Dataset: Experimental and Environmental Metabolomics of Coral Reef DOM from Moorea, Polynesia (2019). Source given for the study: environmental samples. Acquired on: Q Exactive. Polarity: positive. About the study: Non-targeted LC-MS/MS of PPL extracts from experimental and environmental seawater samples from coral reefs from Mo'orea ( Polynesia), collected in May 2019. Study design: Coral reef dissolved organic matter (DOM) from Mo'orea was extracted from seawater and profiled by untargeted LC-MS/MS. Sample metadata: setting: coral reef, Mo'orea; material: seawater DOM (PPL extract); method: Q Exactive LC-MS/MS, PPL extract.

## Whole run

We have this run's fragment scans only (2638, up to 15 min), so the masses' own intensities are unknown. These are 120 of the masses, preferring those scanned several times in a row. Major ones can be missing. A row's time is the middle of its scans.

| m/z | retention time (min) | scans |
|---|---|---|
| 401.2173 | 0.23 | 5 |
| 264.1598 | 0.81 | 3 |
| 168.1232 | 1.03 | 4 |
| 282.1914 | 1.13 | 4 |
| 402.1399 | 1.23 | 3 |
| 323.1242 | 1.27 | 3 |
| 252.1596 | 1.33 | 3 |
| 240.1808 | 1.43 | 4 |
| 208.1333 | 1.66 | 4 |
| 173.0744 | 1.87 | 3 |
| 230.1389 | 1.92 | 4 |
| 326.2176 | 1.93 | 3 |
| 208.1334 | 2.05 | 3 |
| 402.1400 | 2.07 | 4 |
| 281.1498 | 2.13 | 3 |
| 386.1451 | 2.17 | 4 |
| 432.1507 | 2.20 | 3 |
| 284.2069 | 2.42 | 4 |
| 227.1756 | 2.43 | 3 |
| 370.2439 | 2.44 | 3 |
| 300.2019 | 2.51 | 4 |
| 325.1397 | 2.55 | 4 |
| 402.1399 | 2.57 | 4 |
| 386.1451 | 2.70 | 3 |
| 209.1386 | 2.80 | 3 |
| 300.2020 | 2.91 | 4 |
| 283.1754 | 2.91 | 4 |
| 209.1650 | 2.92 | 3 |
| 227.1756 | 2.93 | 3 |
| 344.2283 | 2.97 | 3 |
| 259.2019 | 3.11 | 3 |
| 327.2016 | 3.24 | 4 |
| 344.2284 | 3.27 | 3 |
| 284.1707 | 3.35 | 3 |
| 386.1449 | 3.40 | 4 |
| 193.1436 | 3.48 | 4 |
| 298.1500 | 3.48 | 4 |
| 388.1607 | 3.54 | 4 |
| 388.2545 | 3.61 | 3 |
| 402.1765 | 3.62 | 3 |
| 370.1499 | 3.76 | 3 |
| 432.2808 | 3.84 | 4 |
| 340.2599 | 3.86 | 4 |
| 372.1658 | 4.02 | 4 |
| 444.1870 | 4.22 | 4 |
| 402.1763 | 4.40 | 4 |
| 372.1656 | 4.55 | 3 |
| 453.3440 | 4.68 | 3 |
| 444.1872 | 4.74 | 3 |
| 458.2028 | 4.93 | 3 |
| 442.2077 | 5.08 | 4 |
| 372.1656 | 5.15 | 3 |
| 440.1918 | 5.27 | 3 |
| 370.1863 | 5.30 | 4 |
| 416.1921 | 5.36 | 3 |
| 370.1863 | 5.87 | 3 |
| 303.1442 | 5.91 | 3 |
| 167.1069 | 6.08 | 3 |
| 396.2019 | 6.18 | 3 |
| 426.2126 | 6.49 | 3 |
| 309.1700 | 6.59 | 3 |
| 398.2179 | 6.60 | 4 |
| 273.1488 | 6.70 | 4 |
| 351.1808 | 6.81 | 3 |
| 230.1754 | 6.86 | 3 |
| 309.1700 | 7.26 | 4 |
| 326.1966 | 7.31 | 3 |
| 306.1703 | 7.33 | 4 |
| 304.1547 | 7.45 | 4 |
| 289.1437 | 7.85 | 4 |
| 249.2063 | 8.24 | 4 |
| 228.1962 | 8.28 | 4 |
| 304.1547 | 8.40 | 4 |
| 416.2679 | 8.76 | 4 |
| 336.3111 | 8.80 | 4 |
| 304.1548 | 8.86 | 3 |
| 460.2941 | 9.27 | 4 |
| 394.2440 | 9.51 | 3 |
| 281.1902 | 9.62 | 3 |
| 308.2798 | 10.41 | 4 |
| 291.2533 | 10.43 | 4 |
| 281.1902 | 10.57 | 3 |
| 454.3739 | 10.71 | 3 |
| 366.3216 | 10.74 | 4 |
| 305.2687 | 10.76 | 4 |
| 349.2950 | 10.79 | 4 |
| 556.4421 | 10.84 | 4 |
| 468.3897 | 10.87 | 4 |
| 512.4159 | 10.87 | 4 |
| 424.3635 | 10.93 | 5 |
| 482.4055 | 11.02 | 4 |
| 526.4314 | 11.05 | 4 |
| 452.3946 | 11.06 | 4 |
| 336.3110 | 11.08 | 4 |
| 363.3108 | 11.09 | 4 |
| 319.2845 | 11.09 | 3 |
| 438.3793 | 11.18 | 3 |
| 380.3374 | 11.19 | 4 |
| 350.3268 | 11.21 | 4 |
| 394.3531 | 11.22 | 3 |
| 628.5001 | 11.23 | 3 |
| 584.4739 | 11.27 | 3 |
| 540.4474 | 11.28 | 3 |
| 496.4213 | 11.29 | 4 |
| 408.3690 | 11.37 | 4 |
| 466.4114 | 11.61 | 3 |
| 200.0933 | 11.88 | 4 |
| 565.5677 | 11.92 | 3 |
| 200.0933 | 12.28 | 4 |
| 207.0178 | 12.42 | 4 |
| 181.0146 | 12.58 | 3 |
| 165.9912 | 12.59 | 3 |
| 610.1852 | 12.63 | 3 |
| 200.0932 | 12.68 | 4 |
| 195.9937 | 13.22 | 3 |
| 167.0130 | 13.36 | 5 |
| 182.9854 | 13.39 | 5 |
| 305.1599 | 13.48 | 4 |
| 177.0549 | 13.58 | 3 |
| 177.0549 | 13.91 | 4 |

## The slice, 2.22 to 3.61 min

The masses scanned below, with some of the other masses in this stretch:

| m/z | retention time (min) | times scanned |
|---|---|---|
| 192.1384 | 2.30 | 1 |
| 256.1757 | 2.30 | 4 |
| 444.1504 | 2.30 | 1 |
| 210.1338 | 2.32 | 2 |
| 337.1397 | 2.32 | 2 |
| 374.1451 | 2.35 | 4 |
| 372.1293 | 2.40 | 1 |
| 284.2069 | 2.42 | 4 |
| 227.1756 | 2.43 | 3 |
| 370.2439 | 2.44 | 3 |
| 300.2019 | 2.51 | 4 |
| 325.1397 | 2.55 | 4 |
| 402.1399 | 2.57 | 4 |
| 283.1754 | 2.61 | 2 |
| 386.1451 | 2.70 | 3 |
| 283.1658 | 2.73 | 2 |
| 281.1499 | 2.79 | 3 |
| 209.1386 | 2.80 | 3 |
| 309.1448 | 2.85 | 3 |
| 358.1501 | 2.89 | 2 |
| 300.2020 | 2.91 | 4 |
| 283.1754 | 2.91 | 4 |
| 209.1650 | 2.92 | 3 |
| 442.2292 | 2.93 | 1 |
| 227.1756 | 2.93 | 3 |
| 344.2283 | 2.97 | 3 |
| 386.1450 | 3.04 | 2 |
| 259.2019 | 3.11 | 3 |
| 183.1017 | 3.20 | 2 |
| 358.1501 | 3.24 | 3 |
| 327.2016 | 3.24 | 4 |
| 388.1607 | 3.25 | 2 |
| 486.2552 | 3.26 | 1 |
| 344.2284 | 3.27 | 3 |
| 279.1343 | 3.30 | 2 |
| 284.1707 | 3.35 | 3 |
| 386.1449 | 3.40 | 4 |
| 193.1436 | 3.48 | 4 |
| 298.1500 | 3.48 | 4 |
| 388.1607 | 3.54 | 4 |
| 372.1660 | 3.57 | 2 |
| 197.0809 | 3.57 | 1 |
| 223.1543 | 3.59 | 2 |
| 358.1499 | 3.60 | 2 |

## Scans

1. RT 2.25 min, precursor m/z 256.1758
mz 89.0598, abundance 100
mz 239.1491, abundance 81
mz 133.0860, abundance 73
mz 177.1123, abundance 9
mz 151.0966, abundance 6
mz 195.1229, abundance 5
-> pentaethylene glycol, OCCOCCOCCOCCOCCO; C10H22O6, [M+NH4]+. No standard was run. Confidence 0.91. Class: Organooxygen compounds.
Annotated peaks: m/z 239.1491 C10H23O6+ (NH3 lost) | m/z 195.1229 C8H19O5+ (piece *OCCOCCOCCOCCO) | m/z 177.1123 C8H17O4+ (piece *CCOCCOCCOCCO) | m/z 151.0966 C6H15O4+ (piece *OCCOCCOCCO) | m/z 133.0860 C6H13O3+ (piece *CCOCCOCCO) | m/z 89.0598 C4H9O2+ (piece *CCOCCO)
Structure candidates for C10H22O6 [M+NH4]+, most likely first: pentaethylene glycol, OCCOCCOCCOCCOCCO: 0.91 | none of these: 0.09

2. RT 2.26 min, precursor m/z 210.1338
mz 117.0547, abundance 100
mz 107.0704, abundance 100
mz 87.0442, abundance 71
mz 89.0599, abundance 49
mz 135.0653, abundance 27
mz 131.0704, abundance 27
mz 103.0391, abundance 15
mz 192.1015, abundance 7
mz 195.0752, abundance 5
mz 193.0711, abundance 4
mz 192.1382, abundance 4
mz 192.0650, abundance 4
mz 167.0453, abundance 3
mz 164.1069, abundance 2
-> Ion formula C8H20NO5+; adduct and structure open. Confidence 1.00.
Annotated peaks: m/z 135.0653 C5H11O4+ (C3H9NO lost) | m/z 131.0704 C6H11O3+ | m/z 117.0547 C5H9O3+ | m/z 107.0704 C4H11O3+ | m/z 103.0391 C4H7O3+ | m/z 89.0599 C4H9O2+ | m/z 87.0442 C4H7O2+

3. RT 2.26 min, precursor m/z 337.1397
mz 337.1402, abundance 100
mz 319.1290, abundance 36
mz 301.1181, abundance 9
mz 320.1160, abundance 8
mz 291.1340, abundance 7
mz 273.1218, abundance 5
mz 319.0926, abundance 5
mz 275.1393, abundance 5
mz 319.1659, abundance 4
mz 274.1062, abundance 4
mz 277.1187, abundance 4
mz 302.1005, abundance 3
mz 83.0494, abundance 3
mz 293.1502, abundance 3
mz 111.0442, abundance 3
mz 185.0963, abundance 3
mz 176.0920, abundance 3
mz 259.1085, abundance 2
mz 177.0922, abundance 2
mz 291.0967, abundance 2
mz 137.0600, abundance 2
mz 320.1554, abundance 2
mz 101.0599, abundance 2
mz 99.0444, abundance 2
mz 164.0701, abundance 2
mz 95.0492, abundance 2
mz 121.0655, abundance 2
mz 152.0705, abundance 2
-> C16H21N2O6+; most likely C16H20N2O6 as [M+H]+. No structure assigned. Confidence 0.78.
Annotated peaks: m/z 337.1402 C16H21N2O6+ precursor | m/z 319.1290 C16H19N2O5+ (H2O lost) | m/z 301.1181 C16H17N2O4+ (2 H2O lost) | m/z 293.1502 C15H21N2O4+ (CO2 lost) | m/z 291.1340 C15H19N2O4+ (CH2O2 lost) | m/z 277.1187 C14H17N2O4+ (C2H4O2 lost) | m/z 275.1393 C15H19N2O3+ (CH2O3 lost) | m/z 273.1218 C12H19NO6+• | m/z 259.1085 C14H15N2O3+ (C2H6O3 lost) | m/z 185.0963 C13H13O+ | m/z 177.0922 C11H13O2+ | m/z 176.0920 C7H14NO4+ | m/z 164.0701 C9H10NO2+ | m/z 152.0705 C8H10NO2+ | m/z 137.0600 C8H9O2+ | m/z 121.0655 C8H9O+ | m/z 111.0442 C6H7O2+ | m/z 101.0599 C5H9O2+ | m/z 99.0444 C5H7O2+ | m/z 95.0492 C6H7O+ | m/z 83.0494 C5H7O+

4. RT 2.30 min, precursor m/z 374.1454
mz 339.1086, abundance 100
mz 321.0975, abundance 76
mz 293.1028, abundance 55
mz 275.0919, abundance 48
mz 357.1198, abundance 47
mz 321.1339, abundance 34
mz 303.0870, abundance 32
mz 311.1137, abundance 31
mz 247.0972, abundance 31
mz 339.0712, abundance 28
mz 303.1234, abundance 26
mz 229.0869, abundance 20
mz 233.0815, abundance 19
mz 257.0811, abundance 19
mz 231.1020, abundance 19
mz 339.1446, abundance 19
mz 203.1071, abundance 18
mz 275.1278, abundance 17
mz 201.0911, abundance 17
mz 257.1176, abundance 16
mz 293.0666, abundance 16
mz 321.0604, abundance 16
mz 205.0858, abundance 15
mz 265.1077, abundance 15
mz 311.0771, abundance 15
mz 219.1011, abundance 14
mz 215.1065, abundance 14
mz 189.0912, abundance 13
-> C16H24NO9+; most likely C16H20O9 as [M+NH4]+. No structure assigned. Confidence 0.99.
Annotated peaks: m/z 339.1086 C16H19O8+ (H2O + NH3 lost) | m/z 321.0975 C16H17O7+ (2 H2O + NH3 lost) | m/z 311.1137 C15H19O7+ (CH5NO2 lost) | m/z 311.0771 C14H15O8+ | m/z 303.0870 C16H15O6+ | m/z 293.1028 C15H17O6+ | m/z 293.0666 C14H13O7+ | m/z 275.0919 C15H15O5+ | m/z 265.1077 C14H17O5+ | m/z 257.0811 C15H13O4+ | m/z 247.0972 C14H15O4+ | m/z 233.0815 C13H13O4+ | m/z 231.1020 C14H15O3+ | m/z 229.0869 C14H13O3+ | m/z 219.1011 C13H15O3+ | m/z 215.1065 C14H15O2+ | m/z 205.0858 C12H13O3+ | m/z 203.1071 C13H15O2+ | m/z 201.0911 C13H13O2+ | m/z 189.0912 C12H13O2+

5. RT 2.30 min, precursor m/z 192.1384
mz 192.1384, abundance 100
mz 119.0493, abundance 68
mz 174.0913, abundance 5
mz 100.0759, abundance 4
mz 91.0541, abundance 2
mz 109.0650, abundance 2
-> Ion formula C12H18NO+; adduct and structure open. Confidence 1.00. Class: Benzene and substituted derivatives.
Annotated peaks: m/z 192.1384 C12H18NO+ precursor | m/z 119.0493 C8H7O+ (C4H11N lost) | m/z 100.0759 C5H10NO+ (C7H8 lost)

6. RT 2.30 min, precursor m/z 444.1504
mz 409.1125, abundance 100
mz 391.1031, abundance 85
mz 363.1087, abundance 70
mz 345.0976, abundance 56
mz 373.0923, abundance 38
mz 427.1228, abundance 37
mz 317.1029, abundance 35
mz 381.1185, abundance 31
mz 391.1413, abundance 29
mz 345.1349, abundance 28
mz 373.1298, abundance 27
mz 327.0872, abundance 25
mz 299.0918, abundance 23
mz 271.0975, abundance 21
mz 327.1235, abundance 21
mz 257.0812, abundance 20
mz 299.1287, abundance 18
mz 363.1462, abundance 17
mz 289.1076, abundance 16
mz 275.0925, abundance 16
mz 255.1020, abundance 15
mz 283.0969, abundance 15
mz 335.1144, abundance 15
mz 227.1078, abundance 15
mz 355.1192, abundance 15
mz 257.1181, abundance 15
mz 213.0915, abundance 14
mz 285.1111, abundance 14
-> Ion formula C19H26NO11+; adduct and structure open. Confidence 1.00.
Annotated peaks: m/z 427.1228 C19H23O11+ (NH3 lost) | m/z 409.1125 C19H21O10+ (H2O + NH3 lost) | m/z 391.1031 C19H19O9+ (2 H2O + NH3 lost) | m/z 381.1185 C18H21O9+ (CH5NO2 lost) | m/z 373.0923 C19H17O8+ | m/z 363.1087 C18H19O8+ | m/z 345.0976 C18H17O7+ | m/z 327.0872 C18H15O6+ | m/z 317.1029 C17H17O6+ | m/z 299.1287 C18H19O4+ | m/z 299.0918 C17H15O5+ | m/z 289.1076 C16H17O5+ | m/z 283.0969 C17H15O4+ | m/z 275.0925 C15H15O5+ | m/z 271.0975 C16H15O4+ | m/z 257.1181 C16H17O3+ | m/z 255.1020 C16H15O3+ | m/z 227.1078 C15H15O2+ | m/z 213.0915 C14H13O2+

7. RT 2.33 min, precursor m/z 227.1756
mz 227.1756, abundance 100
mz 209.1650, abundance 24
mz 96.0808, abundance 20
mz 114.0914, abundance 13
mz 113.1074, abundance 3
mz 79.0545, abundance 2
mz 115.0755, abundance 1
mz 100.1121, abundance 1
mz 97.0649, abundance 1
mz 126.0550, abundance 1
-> Ion formula C12H23N2O2+; adduct and structure open. Confidence 0.99.
Annotated peaks: m/z 227.1756 C12H23N2O2+ precursor | m/z 209.1650 C12H21N2O+ (H2O lost) | m/z 114.0914 C6H12NO+ | m/z 113.1074 C6H13N2+ | m/z 96.0808 C6H10N+ | m/z 79.0545 C6H7+

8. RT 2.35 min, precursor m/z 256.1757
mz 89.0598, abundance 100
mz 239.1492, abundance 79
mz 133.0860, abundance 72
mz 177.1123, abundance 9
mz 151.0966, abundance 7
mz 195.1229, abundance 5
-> pentaethylene glycol, OCCOCCOCCOCCOCCO; C10H22O6, [M+NH4]+. No standard was run. Confidence 0.91. Class: Organooxygen compounds.
Annotated peaks: m/z 239.1492 C10H23O6+ (NH3 lost) | m/z 195.1229 C8H19O5+ (piece *OCCOCCOCCOCCO) | m/z 177.1123 C8H17O4+ (piece *CCOCCOCCOCCO) | m/z 151.0966 C6H15O4+ (piece *OCCOCCOCCO) | m/z 133.0860 C6H13O3+ (piece *CCOCCOCCO) | m/z 89.0598 C4H9O2+ (piece *CCOCCO)
Structure candidates for C10H22O6 [M+NH4]+, most likely first: pentaethylene glycol, OCCOCCOCCOCCOCCO: 0.91 | none of these: 0.09

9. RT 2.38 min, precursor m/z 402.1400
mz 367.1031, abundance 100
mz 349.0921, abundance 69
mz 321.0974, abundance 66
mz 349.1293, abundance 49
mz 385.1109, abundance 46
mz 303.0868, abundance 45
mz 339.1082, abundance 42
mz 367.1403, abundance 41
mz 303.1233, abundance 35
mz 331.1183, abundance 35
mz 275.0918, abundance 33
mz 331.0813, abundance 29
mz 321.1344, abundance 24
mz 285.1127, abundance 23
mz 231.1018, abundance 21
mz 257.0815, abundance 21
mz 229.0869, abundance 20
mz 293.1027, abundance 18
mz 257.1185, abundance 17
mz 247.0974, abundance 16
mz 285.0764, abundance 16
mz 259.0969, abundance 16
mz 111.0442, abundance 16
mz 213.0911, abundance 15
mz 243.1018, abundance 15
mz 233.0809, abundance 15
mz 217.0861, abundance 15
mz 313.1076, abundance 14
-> C17H24NO10+; most likely C17H20O10 as [M+NH4]+. No structure assigned. Confidence 0.95.
Annotated peaks: m/z 367.1031 C17H19O9+ (H2O + NH3 lost) | m/z 349.0921 C17H17O8+ (2 H2O + NH3 lost) | m/z 339.1082 C16H19O8+ (CH5NO2 lost) | m/z 331.0813 C17H15O7+ | m/z 321.0974 C16H17O7+ | m/z 303.0868 C16H15O6+ | m/z 293.1027 C15H17O6+ | m/z 285.0764 C16H13O5+ | m/z 275.0918 C15H15O5+ | m/z 259.0969 C15H15O4+ | m/z 257.1185 C16H17O3+ | m/z 257.0815 C15H13O4+ | m/z 247.0974 C14H15O4+ | m/z 243.1018 C15H15O3+ | m/z 233.0809 C13H13O4+ | m/z 231.1018 C14H15O3+ | m/z 229.0869 C14H13O3+ | m/z 217.0861 C13H13O3+ | m/z 213.0911 C14H13O2+ | m/z 111.0442 C6H7O2+

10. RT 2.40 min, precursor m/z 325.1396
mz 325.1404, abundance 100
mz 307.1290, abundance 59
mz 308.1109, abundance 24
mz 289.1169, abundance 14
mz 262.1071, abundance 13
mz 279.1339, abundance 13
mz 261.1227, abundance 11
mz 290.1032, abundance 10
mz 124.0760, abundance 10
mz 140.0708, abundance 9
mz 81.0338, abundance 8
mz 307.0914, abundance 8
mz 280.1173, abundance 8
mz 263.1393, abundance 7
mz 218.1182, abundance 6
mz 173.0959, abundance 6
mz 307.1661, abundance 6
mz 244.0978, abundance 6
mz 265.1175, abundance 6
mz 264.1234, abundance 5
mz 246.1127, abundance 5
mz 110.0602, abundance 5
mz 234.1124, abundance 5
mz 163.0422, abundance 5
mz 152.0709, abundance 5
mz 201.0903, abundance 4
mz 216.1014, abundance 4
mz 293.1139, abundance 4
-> Ion formula C15H21N2O6+; adduct and structure open. Confidence 0.99.
Annotated peaks: m/z 325.1404 C15H21N2O6+ precursor | m/z 307.1290 C15H19N2O5+ (H2O lost) | m/z 293.1139 C14H17N2O5+ (CH4O lost) | m/z 290.1032 C15H16NO5+ (H2O + NH3 lost) | m/z 279.1339 C14H19N2O4+ (CH2O2 lost) | m/z 264.1234 C14H18NO4+ (CH3NO2 lost) | m/z 263.1393 C14H19N2O3+ (CH2O3 lost) | m/z 262.1071 C14H16NO4+ (CH5NO2 lost) | m/z 246.1127 C14H16NO3+ (CH5NO3 lost) | m/z 244.0978 C14H14NO3+ | m/z 234.1124 C13H16NO3+ (C2H5NO3 lost) | m/z 218.1182 C13H16NO2+ | m/z 216.1014 C13H14NO2+ | m/z 173.0959 C12H13O+ | m/z 152.0709 C8H10NO2+ | m/z 140.0708 C7H10NO2+ | m/z 124.0760 C7H10NO+ | m/z 110.0602 C6H8NO+ | m/z 81.0338 C5H5O+

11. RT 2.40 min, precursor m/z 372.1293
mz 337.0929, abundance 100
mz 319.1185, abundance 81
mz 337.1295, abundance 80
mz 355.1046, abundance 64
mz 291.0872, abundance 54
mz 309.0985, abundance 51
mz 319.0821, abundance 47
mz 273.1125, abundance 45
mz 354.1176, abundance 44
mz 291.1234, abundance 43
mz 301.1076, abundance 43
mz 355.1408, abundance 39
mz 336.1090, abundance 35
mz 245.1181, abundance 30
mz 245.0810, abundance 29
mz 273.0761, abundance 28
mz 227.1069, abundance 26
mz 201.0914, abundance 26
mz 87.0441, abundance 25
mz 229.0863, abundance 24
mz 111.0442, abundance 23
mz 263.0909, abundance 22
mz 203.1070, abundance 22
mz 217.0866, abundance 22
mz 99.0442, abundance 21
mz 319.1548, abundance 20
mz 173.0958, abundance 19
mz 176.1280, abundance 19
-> Ion formula C16H22NO9+; adduct and structure open. Confidence 1.00.
Annotated peaks: m/z 337.0929 C16H17O8+ (H2O + NH3 lost) | m/z 336.1090 C16H18NO7+ (2 H2O lost) | m/z 319.0821 C16H15O7+ (2 H2O + NH3 lost) | m/z 291.0872 C15H15O6+ | m/z 273.0761 C15H13O5+ | m/z 263.0909 C14H15O5+ | m/z 245.1181 C15H17O3+ | m/z 245.0810 C14H13O4+ | m/z 229.0863 C14H13O3+ | m/z 227.1069 C15H15O2+ | m/z 217.0866 C13H13O3+ | m/z 203.1070 C13H15O2+ | m/z 201.0914 C13H13O2+ | m/z 176.1280 C8H18NO3+ | m/z 173.0958 C12H13O+ | m/z 111.0442 C6H7O2+ | m/z 99.0442 C5H7O2+ | m/z 87.0441 C4H7O2+

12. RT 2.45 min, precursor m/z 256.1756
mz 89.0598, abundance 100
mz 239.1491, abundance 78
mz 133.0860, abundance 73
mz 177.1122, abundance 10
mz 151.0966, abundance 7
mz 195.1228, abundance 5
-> pentaethylene glycol, OCCOCCOCCOCCOCCO; C10H22O6, [M+NH4]+. No standard was run. Confidence 0.91. Class: Organooxygen compounds.
Annotated peaks: m/z 239.1491 C10H23O6+ (NH3 lost) | m/z 195.1228 C8H19O5+ (piece *OCCOCCOCCOCCO) | m/z 177.1122 C8H17O4+ (piece *CCOCCOCCOCCO) | m/z 151.0966 C6H15O4+ (piece *OCCOCCOCCO) | m/z 133.0860 C6H13O3+ (piece *CCOCCOCCO) | m/z 89.0598 C4H9O2+ (piece *CCOCCO)
Structure candidates for C10H22O6 [M+NH4]+, most likely first: pentaethylene glycol, OCCOCCOCCOCCOCCO: 0.91 | none of these: 0.09

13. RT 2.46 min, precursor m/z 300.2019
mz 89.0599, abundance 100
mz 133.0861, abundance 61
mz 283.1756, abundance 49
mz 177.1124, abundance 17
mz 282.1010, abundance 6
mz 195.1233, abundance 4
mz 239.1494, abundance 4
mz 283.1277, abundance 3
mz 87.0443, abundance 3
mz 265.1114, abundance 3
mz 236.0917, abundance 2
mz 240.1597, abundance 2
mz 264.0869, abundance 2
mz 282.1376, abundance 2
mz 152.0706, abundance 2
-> Hexaethylene glycol, OCCOCCOCCOCCOCCOCCO; C12H26O7, [M+NH4]+. No standard was run. Confidence 0.95. Class: Organooxygen compounds.
Annotated peaks: m/z 283.1756 C12H27O7+ (NH3 lost) | m/z 133.0861 C6H13O3+ (piece *CCOCCOCCO) | m/z 89.0599 C4H9O2+ (piece *CCOCCO)
Structure candidates for C12H26O7 [M+NH4]+, most likely first: Hexaethylene glycol, OCCOCCOCCOCCOCCOCCO: 0.95 | none of these: 0.05

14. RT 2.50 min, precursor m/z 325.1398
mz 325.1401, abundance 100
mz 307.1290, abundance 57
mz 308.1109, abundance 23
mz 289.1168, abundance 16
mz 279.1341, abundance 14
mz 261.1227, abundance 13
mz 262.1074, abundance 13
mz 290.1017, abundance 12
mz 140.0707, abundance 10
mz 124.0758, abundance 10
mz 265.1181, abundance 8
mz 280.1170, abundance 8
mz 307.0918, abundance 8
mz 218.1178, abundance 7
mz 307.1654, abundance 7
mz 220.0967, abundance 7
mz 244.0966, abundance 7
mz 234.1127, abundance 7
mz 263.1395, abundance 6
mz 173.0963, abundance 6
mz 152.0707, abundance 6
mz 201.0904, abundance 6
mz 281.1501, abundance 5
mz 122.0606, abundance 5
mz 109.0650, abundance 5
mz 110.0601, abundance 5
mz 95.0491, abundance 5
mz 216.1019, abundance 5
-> Ion formula C15H21N2O6+; adduct and structure open. Confidence 0.99.
Annotated peaks: m/z 325.1401 C15H21N2O6+ precursor | m/z 307.1290 C15H19N2O5+ (H2O lost) | m/z 290.1017 C15H16NO5+ (H2O + NH3 lost) | m/z 281.1501 C14H21N2O4+ (CO2 lost) | m/z 279.1341 C14H19N2O4+ (CH2O2 lost) | m/z 265.1181 C13H17N2O4+ (C2H4O2 lost) | m/z 263.1395 C14H19N2O3+ (CH2O3 lost) | m/z 262.1074 C14H16NO4+ (CH5NO2 lost) | m/z 244.0966 C14H14NO3+ | m/z 234.1127 C13H16NO3+ (C2H5NO3 lost) | m/z 220.0967 C12H14NO3+ | m/z 218.1178 C13H16NO2+ | m/z 216.1019 C13H14NO2+ | m/z 201.0904 C13H13O2+ | m/z 173.0963 C12H13O+ | m/z 152.0707 C8H10NO2+ | m/z 140.0707 C7H10NO2+ | m/z 124.0758 C7H10NO+ | m/z 122.0606 C7H8NO+ | m/z 110.0601 C6H8NO+ | m/z 109.0650 C7H9O+ | m/z 95.0491 C6H7O+

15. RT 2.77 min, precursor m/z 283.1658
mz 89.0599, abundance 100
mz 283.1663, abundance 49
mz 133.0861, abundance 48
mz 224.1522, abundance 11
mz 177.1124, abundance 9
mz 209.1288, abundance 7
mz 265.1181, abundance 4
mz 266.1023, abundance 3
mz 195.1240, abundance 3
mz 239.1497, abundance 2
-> Ion formula probably C14H23N2O4+. Another ion of the same compound would help confirm this. Confidence 0.83.
Annotated peaks: m/z 283.1663 C14H23N2O4+ precursor | m/z 224.1522 C12H20N2O2+• | m/z 209.1288 C11H17N2O2+ (C3H6O2 lost)

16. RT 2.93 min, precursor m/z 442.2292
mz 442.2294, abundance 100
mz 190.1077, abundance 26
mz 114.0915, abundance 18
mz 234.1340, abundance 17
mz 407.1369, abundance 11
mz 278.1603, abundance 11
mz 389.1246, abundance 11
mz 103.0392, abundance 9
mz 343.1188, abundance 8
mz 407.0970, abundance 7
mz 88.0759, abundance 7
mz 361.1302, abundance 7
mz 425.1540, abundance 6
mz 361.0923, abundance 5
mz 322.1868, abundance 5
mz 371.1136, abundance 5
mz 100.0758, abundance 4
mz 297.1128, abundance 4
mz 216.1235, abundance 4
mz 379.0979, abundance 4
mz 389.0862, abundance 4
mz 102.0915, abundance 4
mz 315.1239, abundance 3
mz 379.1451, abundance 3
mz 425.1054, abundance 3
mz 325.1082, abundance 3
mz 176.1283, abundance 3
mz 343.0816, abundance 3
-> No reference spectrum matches. Ranked ion formulas (unconfirmed): C18H36NO11+ 0.16. Small ions: 114.0915 C6H12NO+, 103.0392 C4H7O3+, 102.0915 C5H12NO+, 100.0758 C5H10NO+, 88.0759 C4H10NO+.

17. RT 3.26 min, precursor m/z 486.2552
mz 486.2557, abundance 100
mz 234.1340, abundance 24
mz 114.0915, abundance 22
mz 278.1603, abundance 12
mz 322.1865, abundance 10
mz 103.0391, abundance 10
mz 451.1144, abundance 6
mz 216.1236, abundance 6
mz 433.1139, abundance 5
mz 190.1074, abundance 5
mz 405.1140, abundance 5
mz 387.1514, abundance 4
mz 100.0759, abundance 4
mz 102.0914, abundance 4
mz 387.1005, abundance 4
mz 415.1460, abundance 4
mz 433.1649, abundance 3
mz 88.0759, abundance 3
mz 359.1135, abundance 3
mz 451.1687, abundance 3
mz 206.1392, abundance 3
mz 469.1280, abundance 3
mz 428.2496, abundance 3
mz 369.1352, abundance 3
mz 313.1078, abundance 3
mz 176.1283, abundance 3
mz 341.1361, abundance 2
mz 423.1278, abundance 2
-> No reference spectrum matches. Ranked ion formulas (unconfirmed): C20H40NO12+ 0.56. If C20H40NO12+: fragment formulas: 428.2496 C18H38NO10+, 322.1865 C14H28NO7+, 278.1603 C12H24NO6+, 234.1340 C10H20NO5+, 216.1236 C10H18NO4+, 206.1392 C9H20NO4+, 190.1074 C8H16NO4+, 176.1283 C8H18NO3+, 103.0391 C4H7O3+.

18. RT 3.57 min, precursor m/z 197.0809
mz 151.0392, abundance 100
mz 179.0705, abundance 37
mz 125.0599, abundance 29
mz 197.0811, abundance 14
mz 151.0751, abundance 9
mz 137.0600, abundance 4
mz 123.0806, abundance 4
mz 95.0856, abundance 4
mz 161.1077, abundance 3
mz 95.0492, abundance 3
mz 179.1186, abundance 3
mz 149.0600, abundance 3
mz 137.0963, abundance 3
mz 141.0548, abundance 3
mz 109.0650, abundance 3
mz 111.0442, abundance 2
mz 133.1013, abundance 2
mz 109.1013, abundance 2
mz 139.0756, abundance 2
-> Tentatively beta-Hydroxypropiovanillone, COc1cc(C(=O)CCO)ccc1O (C10H12O4, [M+H]+). Confidence 0.57. Class: Organooxygen compounds.
Annotated peaks: m/z 197.0811 C10H13O4+ precursor | m/z 179.0705 C10H11O3+ (H2O lost) | m/z 151.0751 C9H11O2+ (CH2O2 lost) | m/z 151.0392 C8H7O3+ (C2H6O lost) | m/z 137.0600 C8H9O2+ (C2H4O2 lost) | m/z 125.0599 C7H9O2+ (C3H4O2 lost)
Structure candidates for C10H12O4 [M+H]+, most likely first: beta-Hydroxypropiovanillone, COc1cc(C(=O)CCO)ccc1O: 0.57 | 3-hydroxy-1-(3-hydroxy-4-methoxyphenyl)propan-1-one, COc1ccc(C(=O)CCO)cc1O: 0.03 | none of these: 0.40

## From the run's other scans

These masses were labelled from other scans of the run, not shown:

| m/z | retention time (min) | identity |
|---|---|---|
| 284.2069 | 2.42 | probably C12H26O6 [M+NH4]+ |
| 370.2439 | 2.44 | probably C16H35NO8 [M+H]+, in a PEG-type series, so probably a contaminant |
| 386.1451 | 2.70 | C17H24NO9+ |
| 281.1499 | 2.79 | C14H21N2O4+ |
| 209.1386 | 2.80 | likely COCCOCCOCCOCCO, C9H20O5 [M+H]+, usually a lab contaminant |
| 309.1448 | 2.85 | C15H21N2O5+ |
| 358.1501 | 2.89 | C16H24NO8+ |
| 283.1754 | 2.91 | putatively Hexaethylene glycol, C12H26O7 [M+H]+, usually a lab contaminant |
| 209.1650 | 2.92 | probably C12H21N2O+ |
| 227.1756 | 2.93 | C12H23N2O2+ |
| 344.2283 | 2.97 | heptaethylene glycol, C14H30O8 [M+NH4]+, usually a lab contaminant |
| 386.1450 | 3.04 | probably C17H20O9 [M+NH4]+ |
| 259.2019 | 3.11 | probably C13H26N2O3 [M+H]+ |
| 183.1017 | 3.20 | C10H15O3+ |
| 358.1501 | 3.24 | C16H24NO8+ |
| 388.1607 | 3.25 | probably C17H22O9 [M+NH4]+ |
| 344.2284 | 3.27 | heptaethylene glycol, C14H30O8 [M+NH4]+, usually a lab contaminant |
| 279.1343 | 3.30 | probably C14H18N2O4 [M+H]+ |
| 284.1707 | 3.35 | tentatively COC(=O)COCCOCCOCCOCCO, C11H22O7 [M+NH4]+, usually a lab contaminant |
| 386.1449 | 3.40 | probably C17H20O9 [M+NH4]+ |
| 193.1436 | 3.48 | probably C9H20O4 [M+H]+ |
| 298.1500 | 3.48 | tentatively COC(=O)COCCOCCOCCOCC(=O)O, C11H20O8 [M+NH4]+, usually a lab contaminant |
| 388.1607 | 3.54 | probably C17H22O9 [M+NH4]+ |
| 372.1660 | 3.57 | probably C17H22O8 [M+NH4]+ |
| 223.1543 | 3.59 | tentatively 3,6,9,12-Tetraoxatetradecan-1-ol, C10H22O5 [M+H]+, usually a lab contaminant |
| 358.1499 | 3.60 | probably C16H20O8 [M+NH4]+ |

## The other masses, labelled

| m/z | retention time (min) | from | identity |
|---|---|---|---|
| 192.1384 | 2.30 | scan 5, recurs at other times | C12H18NO+ (perhaps background, or a peak's tail) |
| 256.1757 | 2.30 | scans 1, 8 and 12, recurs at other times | pentaethylene glycol, C10H22O6 [M+NH4]+, usually a lab contaminant (perhaps background, or a peak's tail) |
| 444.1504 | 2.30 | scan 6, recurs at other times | C19H26NO11+ (perhaps background, or a peak's tail) |
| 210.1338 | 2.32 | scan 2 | C8H20NO5+ |
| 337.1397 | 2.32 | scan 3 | probably C16H20N2O6 [M+H]+ |
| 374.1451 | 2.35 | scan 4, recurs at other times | probably C16H20O9 [M+NH4]+ (perhaps background, or a peak's tail) |
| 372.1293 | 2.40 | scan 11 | C16H22NO9+ |
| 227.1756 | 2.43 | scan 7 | C12H23N2O2+ |
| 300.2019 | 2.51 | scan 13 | Hexaethylene glycol, C12H26O7 [M+NH4]+, usually a lab contaminant |
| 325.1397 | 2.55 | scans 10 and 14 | C15H21N2O6+ |
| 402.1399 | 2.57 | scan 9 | probably C17H20O10 [M+NH4]+ |
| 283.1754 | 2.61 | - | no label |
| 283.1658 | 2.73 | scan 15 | tentatively C14H23N2O4+ |
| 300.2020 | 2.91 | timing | probably [M+NH4]+ of the molecule that gives 283.1754 (putatively Hexaethylene glycol), usually a lab contaminant |
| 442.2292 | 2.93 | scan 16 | no label |
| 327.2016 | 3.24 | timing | probably [M+H]+ of the molecule that gives 344.2284 (heptaethylene glycol), usually a lab contaminant |
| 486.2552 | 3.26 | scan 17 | no label |
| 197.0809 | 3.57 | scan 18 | tentatively beta-Hydroxypropiovanillone, C10H12O4 [M+H]+ |

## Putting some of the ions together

- At 2.91 min, 2 masses probably come from one molecule, putatively Hexaethylene glycol (C12H26O7), usually a lab contaminant: 283.1754 [M+H]+ and 300.2020 [M+NH4]+.
- At 3.27 min, 2 masses probably come from one molecule, heptaethylene glycol (C14H30O8), usually a lab contaminant: 344.2284 [M+NH4]+ and 327.2016 [M+H]+.